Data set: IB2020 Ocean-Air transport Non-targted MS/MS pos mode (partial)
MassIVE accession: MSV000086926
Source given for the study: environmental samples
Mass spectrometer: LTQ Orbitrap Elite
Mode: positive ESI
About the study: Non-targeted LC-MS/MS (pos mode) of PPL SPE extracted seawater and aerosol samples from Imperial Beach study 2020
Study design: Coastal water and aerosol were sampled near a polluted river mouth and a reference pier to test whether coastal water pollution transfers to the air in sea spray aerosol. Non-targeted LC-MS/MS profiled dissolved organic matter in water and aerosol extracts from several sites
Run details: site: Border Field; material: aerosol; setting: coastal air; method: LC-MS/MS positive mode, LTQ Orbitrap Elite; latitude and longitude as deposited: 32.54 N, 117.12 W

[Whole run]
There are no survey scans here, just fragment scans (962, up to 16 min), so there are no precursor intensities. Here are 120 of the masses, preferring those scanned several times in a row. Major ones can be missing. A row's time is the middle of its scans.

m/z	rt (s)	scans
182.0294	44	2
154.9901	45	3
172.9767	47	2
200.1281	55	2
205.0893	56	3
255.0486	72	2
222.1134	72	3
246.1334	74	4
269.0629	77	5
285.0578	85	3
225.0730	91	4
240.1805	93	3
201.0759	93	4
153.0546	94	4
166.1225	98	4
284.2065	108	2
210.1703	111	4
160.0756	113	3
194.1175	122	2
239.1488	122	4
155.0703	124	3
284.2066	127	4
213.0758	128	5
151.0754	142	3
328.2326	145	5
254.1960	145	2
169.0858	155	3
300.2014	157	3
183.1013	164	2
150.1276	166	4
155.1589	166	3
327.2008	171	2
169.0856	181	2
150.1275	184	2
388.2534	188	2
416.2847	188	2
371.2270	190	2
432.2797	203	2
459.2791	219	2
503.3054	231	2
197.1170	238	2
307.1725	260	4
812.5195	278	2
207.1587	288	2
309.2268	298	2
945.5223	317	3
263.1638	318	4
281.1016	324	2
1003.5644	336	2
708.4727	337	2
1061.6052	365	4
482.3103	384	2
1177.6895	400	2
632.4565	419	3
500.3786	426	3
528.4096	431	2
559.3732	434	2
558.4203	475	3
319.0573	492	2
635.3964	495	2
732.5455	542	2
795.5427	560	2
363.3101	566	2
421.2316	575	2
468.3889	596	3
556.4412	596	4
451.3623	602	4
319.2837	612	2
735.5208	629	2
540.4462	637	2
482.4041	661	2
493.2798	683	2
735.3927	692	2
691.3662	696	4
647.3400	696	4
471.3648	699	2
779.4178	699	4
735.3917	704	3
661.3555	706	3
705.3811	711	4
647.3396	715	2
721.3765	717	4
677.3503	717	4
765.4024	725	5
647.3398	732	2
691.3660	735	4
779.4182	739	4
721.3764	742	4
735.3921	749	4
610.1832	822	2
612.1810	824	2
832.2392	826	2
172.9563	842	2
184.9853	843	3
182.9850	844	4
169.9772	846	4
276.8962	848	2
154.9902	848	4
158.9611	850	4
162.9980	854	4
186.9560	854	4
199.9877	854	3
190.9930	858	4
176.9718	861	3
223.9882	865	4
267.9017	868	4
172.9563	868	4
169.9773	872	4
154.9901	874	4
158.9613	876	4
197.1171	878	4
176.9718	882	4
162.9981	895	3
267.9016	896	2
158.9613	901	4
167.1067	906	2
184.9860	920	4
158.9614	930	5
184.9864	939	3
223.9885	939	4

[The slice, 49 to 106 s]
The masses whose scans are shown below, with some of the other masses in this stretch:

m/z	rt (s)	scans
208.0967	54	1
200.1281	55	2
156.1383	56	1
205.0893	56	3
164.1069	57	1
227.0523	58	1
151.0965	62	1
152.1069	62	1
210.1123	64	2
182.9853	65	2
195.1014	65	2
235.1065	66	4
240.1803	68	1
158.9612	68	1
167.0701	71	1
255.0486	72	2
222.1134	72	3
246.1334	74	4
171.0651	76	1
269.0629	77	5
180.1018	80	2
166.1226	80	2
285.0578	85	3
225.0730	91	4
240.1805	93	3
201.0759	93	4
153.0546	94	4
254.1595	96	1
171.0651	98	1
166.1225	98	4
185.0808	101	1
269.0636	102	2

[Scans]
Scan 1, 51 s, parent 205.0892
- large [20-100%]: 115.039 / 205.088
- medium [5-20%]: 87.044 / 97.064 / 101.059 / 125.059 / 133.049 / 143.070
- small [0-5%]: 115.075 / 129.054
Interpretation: Formula candidates: C9H17O3S+ 0.85. Assuming C9H17O3S+: assigned product ions: 143.070 C7H11O3+, 129.054 C6H9O3+, 125.059 C7H9O2+, 115.075 C6H11O2+, 115.039 C5H7O3+, 101.059 C5H9O2+, 97.064 C6H9O+, 87.044 C4H7O2+. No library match.

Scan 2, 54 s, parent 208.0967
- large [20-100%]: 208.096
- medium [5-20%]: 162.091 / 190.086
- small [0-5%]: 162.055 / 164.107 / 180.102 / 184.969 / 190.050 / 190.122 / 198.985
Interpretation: Composition C11H14NO3+; not identified further. (p = 1.00).
Assigned peaks: 162.055 C9H8NO2+ loss of C2H6O; 162.091 C10H12NO+ loss of CH2O2; 164.107 C10H14NO+ loss of CO2; 180.102 C10H14NO2+ loss of CO; 190.086 C11H12NO2+ loss of H2O; 208.096 C11H14NO3+ (precursor)

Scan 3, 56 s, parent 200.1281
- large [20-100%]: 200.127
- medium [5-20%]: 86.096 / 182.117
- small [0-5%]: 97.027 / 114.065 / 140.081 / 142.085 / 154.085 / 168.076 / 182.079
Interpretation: Precursor loses H2O to 182.117. Formula candidates: C10H18NO3+ 0.87. The first would be C10H17NO3 as [M+H]+. Assuming C10H18NO3+: fragments: 182.117 C10H16NO2+, 142.085 C7H12NO2+, 97.027 C5H5O2+, 86.096 C5H12N+. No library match.

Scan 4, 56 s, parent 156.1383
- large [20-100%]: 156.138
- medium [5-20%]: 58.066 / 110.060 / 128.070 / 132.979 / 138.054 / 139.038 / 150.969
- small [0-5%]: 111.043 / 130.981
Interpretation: Best ion formula, uncertain: C9H18NO+. This scan alone may not settle the call.

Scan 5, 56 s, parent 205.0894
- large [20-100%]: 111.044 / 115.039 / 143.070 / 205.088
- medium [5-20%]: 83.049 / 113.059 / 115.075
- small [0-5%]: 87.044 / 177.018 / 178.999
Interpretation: Best ion formula, uncertain: C9H17O3S+. (p = 0.60).
Possible structures for C9H17O3S [M]+ (probability): 0.14 COC(=O)CCC(=O)CC[S+](C)C (in silico); 0.86 none of these
Assigned peaks: 83.049 C5H7O+ loss of C4H10O2S; 87.044 C4H7O2+ loss of C5H10OS; 111.044 C6H7O2+; 113.059 C6H9O2+ loss of C3H8OS; 115.039 C5H7O3+ loss of C4H10S; 115.075 C6H11O2+ loss of C3H6OS; 143.070 C7H11O3+ loss of C2H6S; 205.088 C9H17O3S+ (precursor)

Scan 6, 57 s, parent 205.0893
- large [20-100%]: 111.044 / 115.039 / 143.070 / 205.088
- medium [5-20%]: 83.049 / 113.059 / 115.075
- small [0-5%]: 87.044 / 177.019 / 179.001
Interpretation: Best ion formula, uncertain: C9H17O3S+. (p = 0.60).
Possible structures for C9H17O3S [M]+ (probability): 0.14 COC(=O)CCC(=O)CC[S+](C)C (in silico); 0.86 none of these
Assigned peaks: 83.049 C5H7O+ loss of C4H10O2S; 87.044 C4H7O2+ loss of C5H10OS; 111.044 C6H7O2+; 113.059 C6H9O2+ loss of C3H8OS; 115.039 C5H7O3+ loss of C4H10S; 115.075 C6H11O2+ loss of C3H6OS; 143.070 C7H11O3+ loss of C2H6S; 205.088 C9H17O3S+ (precursor)

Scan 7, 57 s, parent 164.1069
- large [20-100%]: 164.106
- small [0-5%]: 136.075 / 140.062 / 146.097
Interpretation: Composition C10H14NO+; not identified further. (p = 0.99).
Assigned peaks: 136.075 C8H10NO+ loss of C2H4; 146.097 C10H12N+ loss of H2O; 164.106 C10H14NO+ (precursor)

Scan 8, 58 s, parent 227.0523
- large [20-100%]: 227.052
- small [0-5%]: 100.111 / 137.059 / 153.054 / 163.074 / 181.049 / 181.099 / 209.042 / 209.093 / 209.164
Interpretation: Precursor loses H2O to 209.042. No formula scored well. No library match.

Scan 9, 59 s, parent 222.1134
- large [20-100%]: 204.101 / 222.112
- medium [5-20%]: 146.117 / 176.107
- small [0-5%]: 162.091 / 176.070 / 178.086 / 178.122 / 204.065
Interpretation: Precursor loses CH2O2 to 176.107. Small ions: 146.117 C7H16NO2+. No formula scored well. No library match.

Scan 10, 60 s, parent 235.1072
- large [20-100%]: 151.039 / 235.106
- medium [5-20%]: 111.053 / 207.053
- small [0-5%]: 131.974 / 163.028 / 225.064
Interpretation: Best ion formula, uncertain: C12H15N2O3+. The call may need more than this one scan. (p = 0.52).
Assigned peaks: 151.039 C8H7O3+ loss of C4H8N2; 235.106 C12H15N2O3+ (precursor)

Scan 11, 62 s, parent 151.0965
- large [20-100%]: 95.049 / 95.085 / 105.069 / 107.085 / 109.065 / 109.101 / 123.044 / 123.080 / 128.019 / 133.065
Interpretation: Composition C6H15O4+; not identified further. This scan alone may not settle the call.

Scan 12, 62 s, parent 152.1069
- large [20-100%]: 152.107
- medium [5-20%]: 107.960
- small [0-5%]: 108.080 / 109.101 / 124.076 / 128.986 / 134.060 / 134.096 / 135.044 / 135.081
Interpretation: Composition C9H14NO+; not identified further. (p = 1.00).
Possible structures for C9H15NO2 [M+H-H2O]+ (probability): 0.16 2-(2,3,5,6,7,8-hexahydro-1H-pyrrolizin-1-yl)acetic acid, O=C(O)CC1CCN2CCCC12; 0.84 none of these
Assigned peaks: 108.080 C7H10N+ loss of C2H4O; 109.101 C8H13+ loss of HNCO; 124.076 C7H10NO+ loss of C2H4; 134.096 C9H12N+ loss of H2O; 135.081 C9H11O+ loss of NH3; 152.107 C9H14NO+ (precursor)

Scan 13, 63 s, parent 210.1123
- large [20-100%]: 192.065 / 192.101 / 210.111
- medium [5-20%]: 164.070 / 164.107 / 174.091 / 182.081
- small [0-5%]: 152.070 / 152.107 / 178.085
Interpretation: C11H16NO3+; most likely C11H15NO3 as [M+H]+. No structure assigned. (p = 0.87).
Assigned peaks: 152.070 C8H10NO2+ loss of C3H6O; 152.107 C9H14NO+ loss of C2H2O2; 164.070 C9H10NO2+ loss of C2H6O; 164.107 C10H14NO+ loss of CH2O2; 174.091 C11H12NO+ loss of 2 H2O; 178.085 C10H12NO2+ loss of CH4O; 182.081 C9H12NO3+ loss of C2H4; 192.101 C11H14NO2+ loss of H2O; 210.111 C11H16NO3+ (precursor)

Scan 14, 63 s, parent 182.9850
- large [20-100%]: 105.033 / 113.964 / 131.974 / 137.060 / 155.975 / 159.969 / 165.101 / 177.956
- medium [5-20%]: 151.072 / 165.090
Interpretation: Likely iron adduct ion: FeC5H7N2O2+. (p = 0.91)

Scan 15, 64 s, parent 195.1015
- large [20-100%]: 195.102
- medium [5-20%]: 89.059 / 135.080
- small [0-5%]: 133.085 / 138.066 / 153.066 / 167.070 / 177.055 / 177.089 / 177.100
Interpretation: C11H15O3+; most likely C11H14O3 as [M+H]+. No structure assigned. (p = 0.79).
Assigned peaks: 135.080 C9H11O+ loss of C2H4O2; 167.070 C9H11O3+ loss of C2H4; 195.102 C11H15O3+ (precursor)

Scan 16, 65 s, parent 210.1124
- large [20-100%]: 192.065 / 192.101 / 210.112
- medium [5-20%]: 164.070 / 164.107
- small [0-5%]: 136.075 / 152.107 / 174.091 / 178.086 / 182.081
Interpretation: C11H16NO3+; most likely C11H15NO3 as [M+H]+. No structure assigned. (p = 0.88).
Assigned peaks: 136.075 C8H10NO+ loss of C3H6O2; 152.107 C9H14NO+ loss of C2H2O2; 164.070 C9H10NO2+ loss of C2H6O; 164.107 C10H14NO+ loss of CH2O2; 174.091 C11H12NO+ loss of 2 H2O; 178.086 C10H12NO2+ loss of CH4O; 182.081 C9H12NO3+ loss of C2H4; 192.101 C11H14NO2+ loss of H2O; 210.112 C11H16NO3+ (precursor)

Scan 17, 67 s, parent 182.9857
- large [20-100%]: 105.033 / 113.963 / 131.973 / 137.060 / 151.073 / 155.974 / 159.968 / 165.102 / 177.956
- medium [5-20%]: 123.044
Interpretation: Likely iron adduct ion: FeC5H7N2O2+. (p = 0.91)

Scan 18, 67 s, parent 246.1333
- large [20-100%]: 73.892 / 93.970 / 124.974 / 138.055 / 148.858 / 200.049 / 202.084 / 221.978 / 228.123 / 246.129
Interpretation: Best ion formula, uncertain: C11H20NO5+. Another ion of the same compound would help confirm this.

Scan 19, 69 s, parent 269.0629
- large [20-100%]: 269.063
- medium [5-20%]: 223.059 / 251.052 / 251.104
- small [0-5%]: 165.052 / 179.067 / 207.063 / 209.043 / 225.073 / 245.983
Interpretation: Best ion formula, uncertain: C10H14NaO7+.

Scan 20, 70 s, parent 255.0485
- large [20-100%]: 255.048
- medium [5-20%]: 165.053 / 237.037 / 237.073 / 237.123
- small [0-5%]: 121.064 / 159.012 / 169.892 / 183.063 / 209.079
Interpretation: Precursor loses H2O to 237.037. Small ions: 121.064 C8H9O+. No formula scored well. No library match.

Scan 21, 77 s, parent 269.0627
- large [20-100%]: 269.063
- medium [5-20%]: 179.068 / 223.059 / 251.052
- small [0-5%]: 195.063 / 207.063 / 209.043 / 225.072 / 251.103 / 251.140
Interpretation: Composition C10H14NaO7+; not identified further. This scan alone may not settle the call.

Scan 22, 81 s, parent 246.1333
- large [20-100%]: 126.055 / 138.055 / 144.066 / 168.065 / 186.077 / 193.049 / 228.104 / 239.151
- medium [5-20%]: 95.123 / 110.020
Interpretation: Best ion formula, uncertain: C11H20NO5+.

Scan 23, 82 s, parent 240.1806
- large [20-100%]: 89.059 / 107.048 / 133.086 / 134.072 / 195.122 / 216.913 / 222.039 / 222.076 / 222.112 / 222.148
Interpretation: Composition C10H26NO5+; not identified further. This scan alone may not settle the call.

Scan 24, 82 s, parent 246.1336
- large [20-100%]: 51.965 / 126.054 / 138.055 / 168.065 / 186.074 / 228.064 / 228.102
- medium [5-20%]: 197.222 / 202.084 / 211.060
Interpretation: Small ions: 126.054 C6H8NO2+. No formula scored well. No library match.

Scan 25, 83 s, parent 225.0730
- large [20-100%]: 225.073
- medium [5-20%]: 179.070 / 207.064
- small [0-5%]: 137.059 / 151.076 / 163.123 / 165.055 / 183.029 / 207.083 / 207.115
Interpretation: C9H14NaO5+; most likely C9H14O5 as [M+Na]+. No structure assigned.

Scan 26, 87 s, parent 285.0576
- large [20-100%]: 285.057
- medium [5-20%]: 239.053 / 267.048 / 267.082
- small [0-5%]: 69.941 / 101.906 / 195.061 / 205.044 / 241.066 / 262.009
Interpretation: Best ion formula, uncertain: C10H14NaO8+.

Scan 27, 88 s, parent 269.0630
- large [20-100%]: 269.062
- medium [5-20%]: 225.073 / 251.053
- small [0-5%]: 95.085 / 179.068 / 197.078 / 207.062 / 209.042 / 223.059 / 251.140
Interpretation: C10H14NaO7+; most likely C10H14O7 as [M+Na]+. No structure assigned. (p = 0.95).
Assigned peaks: 95.085 C7H11+ loss of C3H3NaO7; 179.068 C8H12NaO3+ loss of C2H2O4; 197.078 C8H14NaO4+ loss of C2O3; 207.062 C9H12NaO4+ loss of CH2O3; 209.042 C8H10NaO5+ loss of C2H4O2; 225.073 C9H14NaO5+ loss of CO2; 251.053 C10H12NaO6+ loss of H2O; 269.062 C10H14NaO7+ (precursor)

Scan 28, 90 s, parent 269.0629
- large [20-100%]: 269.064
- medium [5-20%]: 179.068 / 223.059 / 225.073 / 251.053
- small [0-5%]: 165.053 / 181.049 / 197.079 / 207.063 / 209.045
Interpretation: C10H14NaO7+; most likely C10H14O7 as [M+Na]+. No structure assigned. (p = 0.94).
Assigned peaks: 165.053 C7H10NaO3+ loss of C3H4O4; 179.068 C8H12NaO3+ loss of C2H2O4; 181.049 C9H9O4+; 197.079 C8H14NaO4+ loss of C2O3; 207.063 C9H12NaO4+ loss of CH2O3; 209.045 C10H9O5+; 225.073 C9H14NaO5+ loss of CO2; 251.053 C10H12NaO6+ loss of H2O; 269.064 C10H14NaO7+ (precursor)

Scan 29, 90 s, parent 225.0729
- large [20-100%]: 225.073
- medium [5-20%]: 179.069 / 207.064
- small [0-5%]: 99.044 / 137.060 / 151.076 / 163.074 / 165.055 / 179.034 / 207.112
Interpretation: C9H14NaO5+; most likely C9H14O5 as [M+Na]+. No structure assigned.

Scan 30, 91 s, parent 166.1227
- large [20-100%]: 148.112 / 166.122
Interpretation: Composition C10H16NO+; not identified further. (p = 1.00). Likely class: Benzene and substituted derivatives.
Assigned peaks: 148.112 C10H14N+ loss of H2O; 166.122 C10H16NO+ (precursor)

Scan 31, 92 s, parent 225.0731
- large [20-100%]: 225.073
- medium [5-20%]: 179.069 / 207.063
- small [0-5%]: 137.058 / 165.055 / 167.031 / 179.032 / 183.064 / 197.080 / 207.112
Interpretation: C9H14NaO5+; most likely C9H14O5 as [M+Na]+. No structure assigned. (p = 0.94).
Assigned peaks: 137.058 C6H10NaO2+ loss of C3H4O3; 165.055 C9H9O3+; 167.031 C6H8NaO4+ loss of C3H6O; 183.064 C9H11O4+; 207.063 C9H12NaO4+ loss of H2O; 225.073 C9H14NaO5+ (precursor)

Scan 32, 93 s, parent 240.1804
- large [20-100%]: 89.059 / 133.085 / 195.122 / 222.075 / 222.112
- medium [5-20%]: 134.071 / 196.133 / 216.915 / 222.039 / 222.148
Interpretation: Composition C10H26NO5+; not identified further. This scan alone may not settle the call.

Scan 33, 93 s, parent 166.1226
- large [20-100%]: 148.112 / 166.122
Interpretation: Composition C10H16NO+; not identified further. (p = 1.00). Likely class: Benzene and substituted derivatives.
Assigned peaks: 148.112 C10H14N+ loss of H2O; 166.122 C10H16NO+ (precursor)

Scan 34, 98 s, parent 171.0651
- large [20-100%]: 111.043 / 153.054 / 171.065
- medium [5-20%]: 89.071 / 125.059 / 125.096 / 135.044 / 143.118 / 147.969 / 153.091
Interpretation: C8H11O4+; most likely C8H10O4 as [M+H]+. No structure assigned. (p = 0.82).
Assigned peaks: 111.043 C6H7O2+ loss of C2H4O2; 125.059 C7H9O2+ loss of CH2O2; 135.044 C8H7O2+ loss of 2 H2O; 153.054 C8H9O3+ loss of H2O; 171.065 C8H11O4+ (precursor)

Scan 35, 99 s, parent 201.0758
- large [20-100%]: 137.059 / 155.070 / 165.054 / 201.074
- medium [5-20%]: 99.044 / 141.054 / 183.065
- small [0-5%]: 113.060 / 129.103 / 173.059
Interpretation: Composition C9H13O5+; not identified further. (p = 0.98).
Assigned peaks: 99.044 C5H7O2+ loss of C4H6O3; 113.060 C6H9O2+ loss of C3H4O3; 137.059 C8H9O2+ loss of CH2O2 + H2O; 141.054 C7H9O3+ loss of C2H4O2; 155.070 C8H11O3+ loss of CH2O2; 165.054 C9H9O3+ loss of 2 H2O; 183.065 C9H11O4+ loss of H2O; 201.074 C9H13O5+ (precursor)

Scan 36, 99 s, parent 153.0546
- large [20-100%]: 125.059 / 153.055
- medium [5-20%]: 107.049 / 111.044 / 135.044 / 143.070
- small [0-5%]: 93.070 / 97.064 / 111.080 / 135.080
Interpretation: Elutes with scan 34, and the two masses fit one molecule, C8H10O4, as [M+H]+ there and [M+H-H2O]+ here. So this ion is probably C8H9O3+.
Assigned peaks: 97.064 C6H9O+ loss of C2O2; 107.049 C7H7O+ loss of CH2O2; 111.044 C6H7O2+ loss of C2H2O; 125.059 C7H9O2+ loss of CO; 135.044 C8H7O2+ loss of H2O; 153.055 C8H9O3+ (precursor)

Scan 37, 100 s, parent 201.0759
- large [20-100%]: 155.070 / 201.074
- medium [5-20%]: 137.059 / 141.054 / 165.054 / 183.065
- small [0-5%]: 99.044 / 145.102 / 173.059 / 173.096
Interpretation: Composition C9H13O5+; not identified further. (p = 0.98).
Assigned peaks: 99.044 C5H7O2+ loss of C4H6O3; 137.059 C8H9O2+ loss of CH2O2 + H2O; 141.054 C7H9O3+ loss of C2H4O2; 155.070 C8H11O3+ loss of CH2O2; 165.054 C9H9O3+ loss of 2 H2O; 183.065 C9H11O4+ loss of H2O; 201.074 C9H13O5+ (precursor)

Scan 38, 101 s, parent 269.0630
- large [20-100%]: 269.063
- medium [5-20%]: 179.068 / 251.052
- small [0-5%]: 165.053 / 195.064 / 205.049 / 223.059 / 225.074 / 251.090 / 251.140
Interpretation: Best ion formula, uncertain: C10H14NaO7+.

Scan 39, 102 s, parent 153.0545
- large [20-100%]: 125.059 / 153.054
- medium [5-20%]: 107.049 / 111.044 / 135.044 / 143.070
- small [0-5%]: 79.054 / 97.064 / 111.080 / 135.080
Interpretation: Appears at about the same time as scan 34, and together they fit one molecule, C8H10O4, as [M+H]+ there and [M+H-H2O]+ here. So this ion is probably C8H9O3+.
Assigned peaks: 79.054 C6H7+ loss of C2H2O3; 97.064 C6H9O+ loss of C2O2; 107.049 C7H7O+ loss of CH2O2; 111.044 C6H7O2+ loss of C2H2O; 125.059 C7H9O2+ loss of CO; 135.044 C8H7O2+ loss of H2O; 153.054 C8H9O3+ (precursor)

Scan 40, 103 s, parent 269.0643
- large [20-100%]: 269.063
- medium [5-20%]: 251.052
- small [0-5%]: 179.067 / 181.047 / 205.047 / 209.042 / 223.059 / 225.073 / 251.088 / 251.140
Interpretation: Precursor loses CH2O2 to 223.059, C2H4O2 to 209.042, CH2O2 + H2O to 205.047. No formula scored well. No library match.

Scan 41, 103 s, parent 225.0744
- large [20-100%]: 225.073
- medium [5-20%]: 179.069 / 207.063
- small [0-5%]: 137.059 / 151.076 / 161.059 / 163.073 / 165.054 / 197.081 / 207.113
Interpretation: Precursor loses H2O to 207.063, CH2O2 to 179.069, C2H4O2 to 165.054, CH2O2 + H2O to 161.059. Small ions: 151.076 C9H11O2+. No formula scored well. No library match.

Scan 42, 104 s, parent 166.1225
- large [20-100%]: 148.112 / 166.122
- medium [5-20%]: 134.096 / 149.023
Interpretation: Composition C10H16NO+; not identified further. (p = 1.00). Likely class: Benzene and substituted derivatives.
Assigned peaks: 134.096 C9H12N+ loss of CH4O; 148.112 C10H14N+ loss of H2O; 166.122 C10H16NO+ (precursor)

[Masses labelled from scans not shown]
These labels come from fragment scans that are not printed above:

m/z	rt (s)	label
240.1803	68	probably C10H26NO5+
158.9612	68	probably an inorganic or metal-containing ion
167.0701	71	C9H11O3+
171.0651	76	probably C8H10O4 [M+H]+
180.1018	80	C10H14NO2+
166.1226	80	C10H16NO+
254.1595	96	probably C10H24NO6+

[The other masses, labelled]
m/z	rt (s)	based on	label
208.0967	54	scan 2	C11H14NO3+
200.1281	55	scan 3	unlabelled
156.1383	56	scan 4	tentatively C9H18NO+
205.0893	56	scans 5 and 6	tentatively C9H17O3S+
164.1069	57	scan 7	C10H14NO+
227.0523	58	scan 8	unlabelled
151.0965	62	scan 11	probably C6H15O4+
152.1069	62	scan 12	C9H14NO+
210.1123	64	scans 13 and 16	probably C11H15NO3 [M+H]+
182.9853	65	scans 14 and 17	probably an iron adduct ion
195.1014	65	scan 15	probably C11H14O3 [M+H]+
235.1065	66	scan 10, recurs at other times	tentatively C12H15N2O3+ (perhaps background, or a peak's tail)
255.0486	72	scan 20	unlabelled
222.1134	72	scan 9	unlabelled
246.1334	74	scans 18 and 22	tentatively C11H20NO5+
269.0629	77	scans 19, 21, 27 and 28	probably C10H14O7 [M+Na]+
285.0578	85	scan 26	tentatively C10H14NaO8+
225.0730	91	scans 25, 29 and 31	probably C9H14O5 [M+Na]+
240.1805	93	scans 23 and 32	probably C10H26NO5+
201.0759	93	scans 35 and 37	C9H13O5+
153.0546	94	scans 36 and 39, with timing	probably [M+H-H2O]+ of the molecule that gives 171.0651 (C8H10O4)
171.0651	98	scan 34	probably C8H10O4 [M+H]+
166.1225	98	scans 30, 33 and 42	C10H16NO+
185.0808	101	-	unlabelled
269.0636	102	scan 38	tentatively C10H14NaO7+

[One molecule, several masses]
- At 98 s, 2 masses probably come from one molecule, C8H10O4: 171.0651 [M+H]+ and 153.0546 [M+H-H2O]+.